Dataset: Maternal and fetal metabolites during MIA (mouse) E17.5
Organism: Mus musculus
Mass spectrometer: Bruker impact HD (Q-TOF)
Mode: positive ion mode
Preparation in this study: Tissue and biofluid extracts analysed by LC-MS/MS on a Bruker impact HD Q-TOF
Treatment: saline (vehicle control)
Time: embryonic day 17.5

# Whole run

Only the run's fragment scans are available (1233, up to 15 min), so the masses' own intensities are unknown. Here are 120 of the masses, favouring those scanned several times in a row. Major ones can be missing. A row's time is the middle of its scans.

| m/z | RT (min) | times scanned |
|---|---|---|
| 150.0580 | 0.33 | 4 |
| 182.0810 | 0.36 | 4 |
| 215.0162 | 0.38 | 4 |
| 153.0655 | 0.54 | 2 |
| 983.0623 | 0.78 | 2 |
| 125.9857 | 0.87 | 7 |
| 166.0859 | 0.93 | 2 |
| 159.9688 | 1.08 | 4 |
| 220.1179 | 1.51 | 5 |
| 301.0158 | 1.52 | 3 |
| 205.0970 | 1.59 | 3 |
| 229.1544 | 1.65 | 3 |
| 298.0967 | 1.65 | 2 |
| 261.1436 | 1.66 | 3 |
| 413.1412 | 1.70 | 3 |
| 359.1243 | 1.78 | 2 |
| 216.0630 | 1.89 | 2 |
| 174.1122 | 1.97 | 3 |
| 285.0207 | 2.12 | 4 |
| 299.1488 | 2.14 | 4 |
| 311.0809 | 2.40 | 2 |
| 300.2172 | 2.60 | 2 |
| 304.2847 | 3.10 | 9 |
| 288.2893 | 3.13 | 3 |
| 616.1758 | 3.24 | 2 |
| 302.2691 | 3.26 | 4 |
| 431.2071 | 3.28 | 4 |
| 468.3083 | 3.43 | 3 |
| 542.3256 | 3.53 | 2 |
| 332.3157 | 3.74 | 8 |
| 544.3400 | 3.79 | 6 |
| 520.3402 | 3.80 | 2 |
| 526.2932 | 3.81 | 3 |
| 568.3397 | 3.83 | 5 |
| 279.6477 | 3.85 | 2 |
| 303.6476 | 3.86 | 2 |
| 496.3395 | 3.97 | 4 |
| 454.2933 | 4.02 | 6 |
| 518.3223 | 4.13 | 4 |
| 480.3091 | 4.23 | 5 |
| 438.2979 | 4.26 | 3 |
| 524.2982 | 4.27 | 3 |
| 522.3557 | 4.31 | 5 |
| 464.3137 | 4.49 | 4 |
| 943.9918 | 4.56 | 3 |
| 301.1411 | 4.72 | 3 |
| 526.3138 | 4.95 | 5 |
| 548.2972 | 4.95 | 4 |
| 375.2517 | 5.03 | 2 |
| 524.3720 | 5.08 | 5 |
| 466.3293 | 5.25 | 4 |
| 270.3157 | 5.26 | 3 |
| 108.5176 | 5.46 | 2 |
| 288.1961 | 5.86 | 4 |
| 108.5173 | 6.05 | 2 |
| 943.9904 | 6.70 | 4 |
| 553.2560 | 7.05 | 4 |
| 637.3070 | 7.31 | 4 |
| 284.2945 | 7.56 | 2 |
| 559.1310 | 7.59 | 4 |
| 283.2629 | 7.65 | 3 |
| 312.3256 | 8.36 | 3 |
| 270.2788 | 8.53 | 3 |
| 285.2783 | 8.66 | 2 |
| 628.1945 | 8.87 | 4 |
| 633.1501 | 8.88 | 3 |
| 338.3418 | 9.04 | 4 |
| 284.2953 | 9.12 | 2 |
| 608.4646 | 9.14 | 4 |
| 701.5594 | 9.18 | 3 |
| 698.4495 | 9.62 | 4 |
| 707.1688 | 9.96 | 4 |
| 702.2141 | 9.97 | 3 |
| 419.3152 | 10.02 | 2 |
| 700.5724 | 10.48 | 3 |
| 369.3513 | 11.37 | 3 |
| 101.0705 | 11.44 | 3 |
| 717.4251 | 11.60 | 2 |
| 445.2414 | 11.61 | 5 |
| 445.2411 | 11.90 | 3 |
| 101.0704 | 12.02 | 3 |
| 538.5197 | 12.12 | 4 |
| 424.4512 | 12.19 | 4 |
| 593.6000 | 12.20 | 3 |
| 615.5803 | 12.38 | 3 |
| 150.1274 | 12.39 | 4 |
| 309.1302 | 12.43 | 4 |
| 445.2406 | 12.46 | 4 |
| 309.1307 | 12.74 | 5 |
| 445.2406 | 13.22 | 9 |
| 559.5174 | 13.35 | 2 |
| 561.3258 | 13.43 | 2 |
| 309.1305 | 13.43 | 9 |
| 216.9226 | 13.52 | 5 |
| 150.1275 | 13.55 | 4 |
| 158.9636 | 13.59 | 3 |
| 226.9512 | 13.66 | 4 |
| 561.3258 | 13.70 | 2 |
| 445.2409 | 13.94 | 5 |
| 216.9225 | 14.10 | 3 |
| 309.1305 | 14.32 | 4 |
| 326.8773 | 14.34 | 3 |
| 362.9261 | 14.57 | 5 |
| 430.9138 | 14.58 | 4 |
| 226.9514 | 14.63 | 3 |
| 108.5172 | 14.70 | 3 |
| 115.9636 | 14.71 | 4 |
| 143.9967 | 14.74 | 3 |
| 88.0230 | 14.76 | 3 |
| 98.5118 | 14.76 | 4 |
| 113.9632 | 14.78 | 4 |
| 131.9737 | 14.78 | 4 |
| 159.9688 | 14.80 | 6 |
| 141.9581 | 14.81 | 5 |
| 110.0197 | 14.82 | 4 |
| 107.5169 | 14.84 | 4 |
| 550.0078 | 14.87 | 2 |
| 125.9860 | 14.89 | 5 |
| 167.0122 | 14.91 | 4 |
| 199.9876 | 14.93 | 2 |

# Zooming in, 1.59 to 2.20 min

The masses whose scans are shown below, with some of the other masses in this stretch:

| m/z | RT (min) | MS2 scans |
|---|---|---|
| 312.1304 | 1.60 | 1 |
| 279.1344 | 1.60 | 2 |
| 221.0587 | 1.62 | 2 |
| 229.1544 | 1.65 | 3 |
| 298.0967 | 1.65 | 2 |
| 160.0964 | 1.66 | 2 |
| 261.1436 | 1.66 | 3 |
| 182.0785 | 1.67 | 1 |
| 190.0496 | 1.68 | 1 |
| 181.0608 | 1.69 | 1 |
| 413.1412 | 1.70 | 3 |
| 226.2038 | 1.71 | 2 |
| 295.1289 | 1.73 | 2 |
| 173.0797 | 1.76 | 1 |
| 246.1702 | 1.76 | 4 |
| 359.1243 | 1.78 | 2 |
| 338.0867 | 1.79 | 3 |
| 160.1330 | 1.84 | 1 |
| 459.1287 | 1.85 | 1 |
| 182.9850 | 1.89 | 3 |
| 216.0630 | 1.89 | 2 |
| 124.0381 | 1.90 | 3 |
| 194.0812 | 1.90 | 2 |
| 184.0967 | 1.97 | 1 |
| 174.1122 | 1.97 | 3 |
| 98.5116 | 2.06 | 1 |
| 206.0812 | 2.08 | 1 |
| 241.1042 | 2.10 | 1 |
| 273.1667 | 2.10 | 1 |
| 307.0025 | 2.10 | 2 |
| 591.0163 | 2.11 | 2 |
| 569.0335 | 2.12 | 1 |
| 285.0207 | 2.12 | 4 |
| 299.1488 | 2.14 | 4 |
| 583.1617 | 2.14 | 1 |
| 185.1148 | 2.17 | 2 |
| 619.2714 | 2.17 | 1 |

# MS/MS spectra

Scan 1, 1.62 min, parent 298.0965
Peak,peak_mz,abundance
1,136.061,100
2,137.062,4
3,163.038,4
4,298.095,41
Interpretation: [M+H]+ of C11H15N5O3S: 5'-methylthioadenosine, CSCC1OC(n2cnc3c(N)ncnc32)C(O)C1O, or an isomer much like it. Class: 5'-deoxyribonucleosides.
Structure candidates for C11H15N5O3S [M+H]+, most likely first: 5'-methylthioadenosine, CSCC1OC(n2cnc3c(N)ncnc32)C(O)C1O: 0.46; none of these: 0.54

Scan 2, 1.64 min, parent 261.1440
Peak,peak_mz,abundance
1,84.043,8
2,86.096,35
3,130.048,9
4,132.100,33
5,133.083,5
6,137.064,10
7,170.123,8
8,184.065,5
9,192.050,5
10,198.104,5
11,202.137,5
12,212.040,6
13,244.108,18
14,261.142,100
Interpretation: Precursor loses C5H7NO3 to 132.100. Tentatively gamma-Glutamylleucine, CC(C)CC(NC(=O)CCC(N)C(=O)O)C(=O)O or a related isomer (C11H20N2O5, [M+H]+).

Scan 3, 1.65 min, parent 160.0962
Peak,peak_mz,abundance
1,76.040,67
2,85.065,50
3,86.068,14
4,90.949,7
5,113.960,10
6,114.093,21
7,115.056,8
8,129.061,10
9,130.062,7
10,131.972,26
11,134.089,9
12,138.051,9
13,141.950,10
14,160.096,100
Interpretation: Precursor loses C2H5NO2 to 85.065. Tentative composition C7H14NO3+. This scan alone may not settle the call.

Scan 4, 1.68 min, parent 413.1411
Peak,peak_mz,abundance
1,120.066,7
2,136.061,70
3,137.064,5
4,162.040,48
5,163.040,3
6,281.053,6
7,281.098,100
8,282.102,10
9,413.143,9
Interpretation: Level 2: N6-Threonylcarbamoyladenosine | C15H20N6O8 | [M+H]+ | c1nc2c(NC(=O)NC(C(=O)O)C(C)O)ncnc2n1C1OC(CO)C(O)C1O. Compound class: Nucleosides, nucleotides, and analogues / Purine nucleosides.

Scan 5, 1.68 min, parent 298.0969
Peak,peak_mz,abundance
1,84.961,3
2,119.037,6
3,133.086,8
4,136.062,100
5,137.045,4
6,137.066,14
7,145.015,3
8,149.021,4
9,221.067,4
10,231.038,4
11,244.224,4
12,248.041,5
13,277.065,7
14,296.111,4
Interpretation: Fragment formulas: 137.045 C5H5N4O+, 136.062 C5H6N5+. Tentatively 5'-methylthioadenosine, CSCC1OC(n2cnc3c(N)ncnc32)C(O)C1O or a related isomer (C11H15N5O3S, [M+H]+).
Structure candidates for C11H15N5O3S [M+H]+, most likely first: 5'-methylthioadenosine, CSCC1OC(n2cnc3c(N)ncnc32)C(O)C1O: 0.34; none of these: 0.66

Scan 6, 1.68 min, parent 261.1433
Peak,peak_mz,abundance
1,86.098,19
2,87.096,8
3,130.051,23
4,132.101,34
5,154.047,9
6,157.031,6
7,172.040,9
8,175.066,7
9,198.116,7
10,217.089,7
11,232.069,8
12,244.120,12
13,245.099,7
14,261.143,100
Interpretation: Precursor loses C5H7NO3 to 132.101. Assigned product ions: 132.101 C6H14NO2+, 130.051 C5H8NO3+. Ion C11H21N2O5+, likely [M+H]+ of C11H20N2O5; structure open.

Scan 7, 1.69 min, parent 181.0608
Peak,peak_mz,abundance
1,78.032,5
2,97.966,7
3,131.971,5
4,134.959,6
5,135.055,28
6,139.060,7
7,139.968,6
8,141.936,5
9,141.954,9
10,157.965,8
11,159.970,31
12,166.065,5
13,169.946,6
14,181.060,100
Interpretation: Precursor loses CH2O2 to 135.055. Ion C8H9N2O3+, likely [M+H]+ of C8H8N2O3; structure open.

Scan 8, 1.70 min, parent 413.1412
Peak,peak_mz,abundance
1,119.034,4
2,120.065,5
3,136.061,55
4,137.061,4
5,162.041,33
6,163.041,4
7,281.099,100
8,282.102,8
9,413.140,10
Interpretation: Putatively N6-Threonylcarbamoyladenosine (C15H20N6O8, [M+H]+): CC(O)C(NC(=O)Nc1ncnc2c1ncn2C1OC(CO)C(O)C1O)C(=O)O. Compound class: Nucleosides, nucleotides, and analogues > Purine nucleosides.

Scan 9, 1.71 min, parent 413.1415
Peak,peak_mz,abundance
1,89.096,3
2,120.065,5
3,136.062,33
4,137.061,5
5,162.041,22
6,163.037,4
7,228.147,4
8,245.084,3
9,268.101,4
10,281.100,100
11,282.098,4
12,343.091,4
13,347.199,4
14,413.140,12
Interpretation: Tentative: N6-Threonylcarbamoyladenosine (C15H20N6O8, [M+H]+), O1C(CO)C(O)C(O)C1n1cnc2c(NC(=O)NC(C(=O)O)C(C)O)ncnc21, or a close isomer. Compound class: Nucleosides, nucleotides, and analogues / Purine nucleosides.

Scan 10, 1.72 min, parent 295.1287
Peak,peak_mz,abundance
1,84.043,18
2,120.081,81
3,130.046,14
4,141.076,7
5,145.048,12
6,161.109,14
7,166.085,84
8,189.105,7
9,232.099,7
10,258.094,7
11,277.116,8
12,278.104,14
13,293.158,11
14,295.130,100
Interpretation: Precursor loses NH3 to 278.104, C5H7NO3 to 166.085. [M+H]+ of C14H18N2O5; best candidate, uncertain: Glutamylphenylalanine, NC(CCC(=O)NC(Cc1ccccc1)C(=O)O)C(=O)O. Class: Carboxylic acids and derivatives.
Structure candidates for C14H18N2O5 [M+H]+, most likely first: Glutamylphenylalanine, NC(CCC(=O)NC(Cc1ccccc1)C(=O)O)C(=O)O: 0.56; none of these: 0.44

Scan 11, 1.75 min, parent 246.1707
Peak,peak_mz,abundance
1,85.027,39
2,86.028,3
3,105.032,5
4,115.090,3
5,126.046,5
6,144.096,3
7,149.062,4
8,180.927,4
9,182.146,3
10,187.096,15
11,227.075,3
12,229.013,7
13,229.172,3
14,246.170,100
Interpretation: The ion is C12H24NO4+.

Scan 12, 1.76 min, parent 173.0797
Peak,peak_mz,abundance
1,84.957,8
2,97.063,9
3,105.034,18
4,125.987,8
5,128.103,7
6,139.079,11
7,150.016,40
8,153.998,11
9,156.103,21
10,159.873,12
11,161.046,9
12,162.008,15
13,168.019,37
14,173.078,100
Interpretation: No annotation.

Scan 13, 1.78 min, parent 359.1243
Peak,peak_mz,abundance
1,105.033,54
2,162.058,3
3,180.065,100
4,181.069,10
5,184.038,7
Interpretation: The ion is C18H19N2O6+. Class: Benzene and substituted derivatives.

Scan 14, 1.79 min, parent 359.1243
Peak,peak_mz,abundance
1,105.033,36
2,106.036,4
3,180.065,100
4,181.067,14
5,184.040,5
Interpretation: The ion is C18H19N2O6+. Class: Benzene and substituted derivatives.

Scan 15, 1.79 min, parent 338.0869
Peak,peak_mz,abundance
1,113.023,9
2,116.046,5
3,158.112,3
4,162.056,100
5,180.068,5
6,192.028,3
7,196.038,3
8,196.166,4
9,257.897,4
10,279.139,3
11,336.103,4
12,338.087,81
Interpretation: Precursor loses C6H8O6 to 162.056. Fragments: 162.056 C9H8NO2+, 113.023 C5H5O3+. Ion C15H16NO8+, likely [M+H]+ of C15H15NO8; structure open. Class: Organooxygen compounds.

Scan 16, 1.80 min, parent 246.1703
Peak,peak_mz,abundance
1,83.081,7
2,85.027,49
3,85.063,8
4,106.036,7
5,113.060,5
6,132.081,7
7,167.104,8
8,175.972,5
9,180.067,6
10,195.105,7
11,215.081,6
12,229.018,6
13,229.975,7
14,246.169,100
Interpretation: Assigned ions: 132.081 C9H10N+, 113.060 C6H9O2+, 85.027 C4H5O2+. The ion is C12H24NO4+.

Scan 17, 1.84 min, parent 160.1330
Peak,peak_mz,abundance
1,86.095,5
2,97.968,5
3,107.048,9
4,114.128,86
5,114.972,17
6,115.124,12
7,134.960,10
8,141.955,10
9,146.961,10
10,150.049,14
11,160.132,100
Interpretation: Precursor loses CH2O2 to 114.128. Fragments with one fitting formula: 115.124 C6H15N2+, 114.128 C7H16N+.

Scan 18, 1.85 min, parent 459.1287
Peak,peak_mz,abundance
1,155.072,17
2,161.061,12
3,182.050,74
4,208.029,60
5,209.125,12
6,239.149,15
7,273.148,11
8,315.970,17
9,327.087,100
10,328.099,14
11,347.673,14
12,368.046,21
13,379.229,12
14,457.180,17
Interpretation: Precursor loses C5H8O4 to 327.087. Tentative composition C16H23N6O8S+.
Structure candidates for C16H22N6O8S [M+H]+, most likely first: CSc1nc(NC(=O)NC(C(=O)O)C(C)O)c2ncn(C3OC(CO)C(O)C3O)c2n1: 0.39; CSc1nc(NC(=O)NC(C(=O)O)C(C)O)c2ncn(C3(CO)OCC(O)C3O)c2n1: 0.06; CSc1nc(NC(=O)NC(C(=O)O)C(C)O)c2ncn(C3(O)COC(CO)C3O)c2n1: 0.05; CSc1ncc2nc(NC(=O)NC(C(=O)O)C(C)O)n(C3OC(CO)C(O)C3O)c2n1: 0.04; none of these: 0.46

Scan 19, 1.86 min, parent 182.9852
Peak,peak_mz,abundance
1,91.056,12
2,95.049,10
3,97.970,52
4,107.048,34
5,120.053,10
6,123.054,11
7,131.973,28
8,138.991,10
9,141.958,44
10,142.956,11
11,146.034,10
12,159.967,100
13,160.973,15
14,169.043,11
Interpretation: Reads as inorganic or metal-containing ion. This scan alone may not settle the call.

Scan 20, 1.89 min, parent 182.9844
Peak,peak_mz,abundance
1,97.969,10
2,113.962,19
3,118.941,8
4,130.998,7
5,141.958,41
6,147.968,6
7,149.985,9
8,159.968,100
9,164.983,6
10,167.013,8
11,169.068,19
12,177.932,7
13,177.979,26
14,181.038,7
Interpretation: Reads as inorganic or metal-containing ion.

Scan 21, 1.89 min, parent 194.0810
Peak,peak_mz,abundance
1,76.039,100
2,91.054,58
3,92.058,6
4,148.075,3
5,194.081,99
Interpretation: Assigned product ions: 91.054 C7H7+, 76.039 C2H6NO2+. Level 2: Phenylacetylglycine | C10H11NO3 | [M+H]+ | O=C(O)CNC(=O)Cc1ccccc1. Belongs to Organic acids and derivatives / Carboxylic acids and derivatives.

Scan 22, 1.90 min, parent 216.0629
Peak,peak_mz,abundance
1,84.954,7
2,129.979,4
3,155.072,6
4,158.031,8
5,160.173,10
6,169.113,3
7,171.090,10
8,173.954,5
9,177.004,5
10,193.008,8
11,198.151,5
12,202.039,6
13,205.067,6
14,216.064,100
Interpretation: Elutes with scan 21, and together they fit one molecule, C10H11NO3, as [M+H]+ there and [M+Na]+ here. That would make the ion C10H11NNaO3+.

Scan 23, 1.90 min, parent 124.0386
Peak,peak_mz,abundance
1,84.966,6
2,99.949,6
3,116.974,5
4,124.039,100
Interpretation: Tentative composition C6H6NO2+. This scan alone may not settle the call.

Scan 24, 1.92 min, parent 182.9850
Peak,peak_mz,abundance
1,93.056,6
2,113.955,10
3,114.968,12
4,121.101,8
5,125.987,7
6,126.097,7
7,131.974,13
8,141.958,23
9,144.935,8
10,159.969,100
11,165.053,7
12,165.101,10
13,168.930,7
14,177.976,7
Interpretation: Reads as inorganic or metal-containing ion.

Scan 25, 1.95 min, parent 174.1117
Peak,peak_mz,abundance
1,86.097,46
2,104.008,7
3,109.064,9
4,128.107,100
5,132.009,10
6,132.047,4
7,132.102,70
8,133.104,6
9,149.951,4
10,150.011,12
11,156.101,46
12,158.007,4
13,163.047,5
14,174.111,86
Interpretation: Ion C8H16NO3+, likely [M+H]+ of C8H15NO3; structure open. Class: Carboxylic acids and derivatives.
Structure candidates for C8H15NO3 [M+H]+, most likely first: N-acetyl-l-leucine, CC(=O)NC(CC(C)C)C(=O)O: 0.25; N-Acetyl-allo-isoleucine, CCC(C)C(NC(C)=O)C(=O)O: 0.09; N-acetyl-d-norleucine, CCCCC(NC(C)=O)C(=O)O: 0.04; none of these: 0.62

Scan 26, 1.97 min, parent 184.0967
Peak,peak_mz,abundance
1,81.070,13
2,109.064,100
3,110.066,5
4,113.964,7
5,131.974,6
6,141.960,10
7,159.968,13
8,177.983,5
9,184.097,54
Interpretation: Fragment formulas: 109.064 C7H9O+, 81.070 C6H9+. The ion is C9H14NO3+. Class: Carboxylic acids and derivatives.

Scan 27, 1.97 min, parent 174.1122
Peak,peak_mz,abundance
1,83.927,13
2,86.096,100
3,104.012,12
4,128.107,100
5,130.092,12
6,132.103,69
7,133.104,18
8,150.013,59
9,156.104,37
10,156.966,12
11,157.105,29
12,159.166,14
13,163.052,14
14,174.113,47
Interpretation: Precursor loses CH2O2 to 128.107. Tentative composition C8H16NO3+. This scan alone may not settle the call.

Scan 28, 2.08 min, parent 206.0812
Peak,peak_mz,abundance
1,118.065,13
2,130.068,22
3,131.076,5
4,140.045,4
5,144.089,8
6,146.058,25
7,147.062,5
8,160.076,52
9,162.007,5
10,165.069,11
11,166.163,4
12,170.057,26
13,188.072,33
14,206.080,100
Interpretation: Precursor loses H2O to 188.072, CH2O2 to 160.076. [M+H]+ of C11H11NO3; best candidate, uncertain: Indolelactic acid, O=C(O)C(O)Cc1c[nH]c2ccccc12. Class: Indoles and derivatives. This scan alone may not settle the call.
Structure candidates for C11H11NO3 [M+H]+, most likely first: Indolelactic acid, O=C(O)C(O)Cc1c[nH]c2ccccc12: 0.60; 2-hydroxy-3-(1H-indol-7-yl)propanoic acid, O=C(O)C(O)Cc1cccc2cc[nH]c12: 0.09; none of these: 0.31

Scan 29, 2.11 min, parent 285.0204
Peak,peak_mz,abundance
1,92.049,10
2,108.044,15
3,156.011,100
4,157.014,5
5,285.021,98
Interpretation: Fragments: 156.011 C6H6NO2S+, 108.044 C6H6NO+. [M+H]+ of C10H9ClN4O2S; best candidate, uncertain: Sulfachloropyridazine, Nc1ccc(S(=O)(=O)Nc2ccc(Cl)nn2)cc1. Class: Benzene and substituted derivatives.
Structure candidates for C10H9ClN4O2S [M+H]+, most likely first: Sulfachloropyridazine, Nc1ccc(S(=O)(=O)Nc2ccc(Cl)nn2)cc1: 0.59; Sulfaclozine, Nc1ccc(S(=O)(=O)Nc2cncc(Cl)n2)cc1: 0.04; none of these: 0.37

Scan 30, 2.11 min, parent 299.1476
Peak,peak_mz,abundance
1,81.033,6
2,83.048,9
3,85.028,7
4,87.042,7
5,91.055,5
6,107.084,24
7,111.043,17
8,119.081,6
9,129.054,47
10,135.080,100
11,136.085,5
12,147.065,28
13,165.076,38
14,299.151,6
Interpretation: Fragment formulas: 165.076 C6H13O5+, 147.065 C6H11O4+, 135.080 C9H11O+, 129.054 C6H9O3+. Ion C15H23O6+, likely [M+H]+ of C15H22O6; structure open.
Structure candidates for C15H22O6 [M+H]+, most likely first: Cc1ccc(C2OCC(O)C(C(O)C(O)CO)O2)cc1C: 0.17; Cc1ccc(C2OC(CO)C(O)C(C(O)CO)O2)cc1C: 0.08; Cc1ccc(C2OCC(O)C(C(O)C(O)CO)O2)c(C)c1: 0.06; none of these: 0.69

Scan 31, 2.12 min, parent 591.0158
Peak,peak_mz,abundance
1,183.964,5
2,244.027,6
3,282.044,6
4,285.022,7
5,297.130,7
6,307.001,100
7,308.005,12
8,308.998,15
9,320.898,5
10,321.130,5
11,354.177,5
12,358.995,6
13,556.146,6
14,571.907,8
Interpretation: Comes out with scan 29, and together they fit one molecule, C10H9ClN4O2S, as [M+H]+ there and [2M+Na]+ here. So this ion is probably C20H18Cl2N8NaO4S2+.

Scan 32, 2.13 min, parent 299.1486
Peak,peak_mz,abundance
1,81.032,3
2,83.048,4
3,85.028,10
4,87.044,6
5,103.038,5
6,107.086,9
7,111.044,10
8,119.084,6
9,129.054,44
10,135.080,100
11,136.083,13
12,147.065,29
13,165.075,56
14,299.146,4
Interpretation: Ion C15H23O6+, likely [M+H]+ of C15H22O6; structure open.
Structure candidates for C15H22O6 [M+H]+, most likely first: Cc1ccc(C2OCC(O)C(C(O)C(O)CO)O2)cc1C: 0.17; Cc1ccc(C2OC(CO)C(O)C(C(O)CO)O2)cc1C: 0.08; Cc1ccc(C2OCC(O)C(C(O)C(O)CO)O2)c(C)c1: 0.06; none of these: 0.69

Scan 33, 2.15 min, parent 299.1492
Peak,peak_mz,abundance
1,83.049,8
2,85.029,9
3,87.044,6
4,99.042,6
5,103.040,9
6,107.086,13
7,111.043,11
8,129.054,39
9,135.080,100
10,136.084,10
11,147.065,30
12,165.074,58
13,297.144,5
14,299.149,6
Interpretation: Ion C15H23O6+, likely [M+H]+ of C15H22O6; structure open.
Structure candidates for C15H22O6 [M+H]+, most likely first: Cc1ccc(C2OCC(O)C(C(O)C(O)CO)O2)cc1C: 0.17; Cc1ccc(C2OC(CO)C(O)C(C(O)CO)O2)cc1C: 0.08; Cc1ccc(C2OCC(O)C(C(O)C(O)CO)O2)c(C)c1: 0.06; none of these: 0.69

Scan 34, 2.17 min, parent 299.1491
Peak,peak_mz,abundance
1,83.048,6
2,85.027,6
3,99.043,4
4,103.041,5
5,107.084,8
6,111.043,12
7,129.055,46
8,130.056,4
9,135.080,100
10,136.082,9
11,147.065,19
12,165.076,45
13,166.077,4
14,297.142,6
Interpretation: Ion C15H23O6+, likely [M+H]+ of C15H22O6; structure open.
Structure candidates for C15H22O6 [M+H]+, most likely first: Cc1ccc(C2OCC(O)C(C(O)C(O)CO)O2)cc1C: 0.17; Cc1ccc(C2OC(CO)C(O)C(C(O)CO)O2)cc1C: 0.08; Cc1ccc(C2OCC(O)C(C(O)C(O)CO)O2)c(C)c1: 0.06; none of these: 0.69

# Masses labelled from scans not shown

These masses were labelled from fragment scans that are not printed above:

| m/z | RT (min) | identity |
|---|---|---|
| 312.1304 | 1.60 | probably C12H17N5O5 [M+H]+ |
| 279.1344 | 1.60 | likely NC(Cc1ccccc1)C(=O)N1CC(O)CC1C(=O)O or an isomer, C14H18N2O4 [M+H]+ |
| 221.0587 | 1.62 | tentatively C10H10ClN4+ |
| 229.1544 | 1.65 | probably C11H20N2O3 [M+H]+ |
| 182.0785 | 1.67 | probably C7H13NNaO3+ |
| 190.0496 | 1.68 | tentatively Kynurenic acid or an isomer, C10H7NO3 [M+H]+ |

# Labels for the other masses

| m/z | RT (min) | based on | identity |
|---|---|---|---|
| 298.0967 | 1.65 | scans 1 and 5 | 5'-methylthioadenosine or an isomer, C11H15N5O3S [M+H]+ |
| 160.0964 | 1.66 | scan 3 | tentatively C7H14NO3+ |
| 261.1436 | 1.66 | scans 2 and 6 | tentatively gamma-Glutamylleucine or an isomer, C11H20N2O5 [M+H]+ |
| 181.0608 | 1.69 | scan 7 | probably C8H8N2O3 [M+H]+ |
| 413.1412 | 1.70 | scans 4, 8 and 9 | putatively N6-Threonylcarbamoyladenosine, C15H20N6O8 [M+H]+ |
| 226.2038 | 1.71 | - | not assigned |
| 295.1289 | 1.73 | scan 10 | tentatively Glutamylphenylalanine, C14H18N2O5 [M+H]+ |
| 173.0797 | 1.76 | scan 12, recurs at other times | not assigned (perhaps background, or a peak's tail) |
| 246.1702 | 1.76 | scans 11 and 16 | C12H24NO4+ |
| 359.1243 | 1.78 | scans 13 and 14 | C18H19N2O6+ |
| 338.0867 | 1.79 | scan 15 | probably C15H15NO8 [M+H]+ |
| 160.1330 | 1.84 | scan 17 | not assigned |
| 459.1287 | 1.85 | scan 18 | tentatively C16H23N6O8S+ |
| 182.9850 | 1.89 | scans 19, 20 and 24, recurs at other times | probably an inorganic or metal-containing ion (perhaps background, or a peak's tail) |
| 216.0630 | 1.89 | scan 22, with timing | probably [M+Na]+ of the molecule that gives 194.0812 (putatively Phenylacetylglycine) |
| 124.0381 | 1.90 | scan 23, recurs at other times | tentatively C6H6NO2+ (perhaps background, or a peak's tail) |
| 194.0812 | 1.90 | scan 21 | putatively Phenylacetylglycine, C10H11NO3 [M+H]+ |
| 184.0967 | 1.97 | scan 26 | C9H14NO3+ |
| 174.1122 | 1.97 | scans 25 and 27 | probably C8H15NO3 [M+H]+ |
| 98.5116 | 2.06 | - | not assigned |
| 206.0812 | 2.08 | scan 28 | tentatively Indolelactic acid, C11H11NO3 [M+H]+ |
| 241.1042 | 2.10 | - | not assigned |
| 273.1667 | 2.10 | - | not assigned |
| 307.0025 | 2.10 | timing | probably [M+Na]+ of the molecule that gives 285.0207 (tentatively Sulfachloropyridazine), often an added standard |
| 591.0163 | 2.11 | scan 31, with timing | probably [2M+Na]+ of the molecule that gives 285.0207 (tentatively Sulfachloropyridazine), often an added standard |
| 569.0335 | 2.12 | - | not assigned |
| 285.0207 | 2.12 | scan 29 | tentatively Sulfachloropyridazine, C10H9ClN4O2S [M+H]+, often an added standard |
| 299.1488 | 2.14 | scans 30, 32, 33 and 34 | probably C15H22O6 [M+H]+ |
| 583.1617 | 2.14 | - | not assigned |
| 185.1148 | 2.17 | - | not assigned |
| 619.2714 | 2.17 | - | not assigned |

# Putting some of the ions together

- At 1.90 min, 2 masses probably come from one molecule, putatively Phenylacetylglycine (C10H11NO3): 194.0812 [M+H]+ and 216.0630 [M+Na]+.
- At 2.12 min, 3 masses probably come from one molecule, tentatively Sulfachloropyridazine (C10H9ClN4O2S), often an added standard: 285.0207 [M+H]+, 307.0025 [M+Na]+ and 591.0163 [2M+Na]+.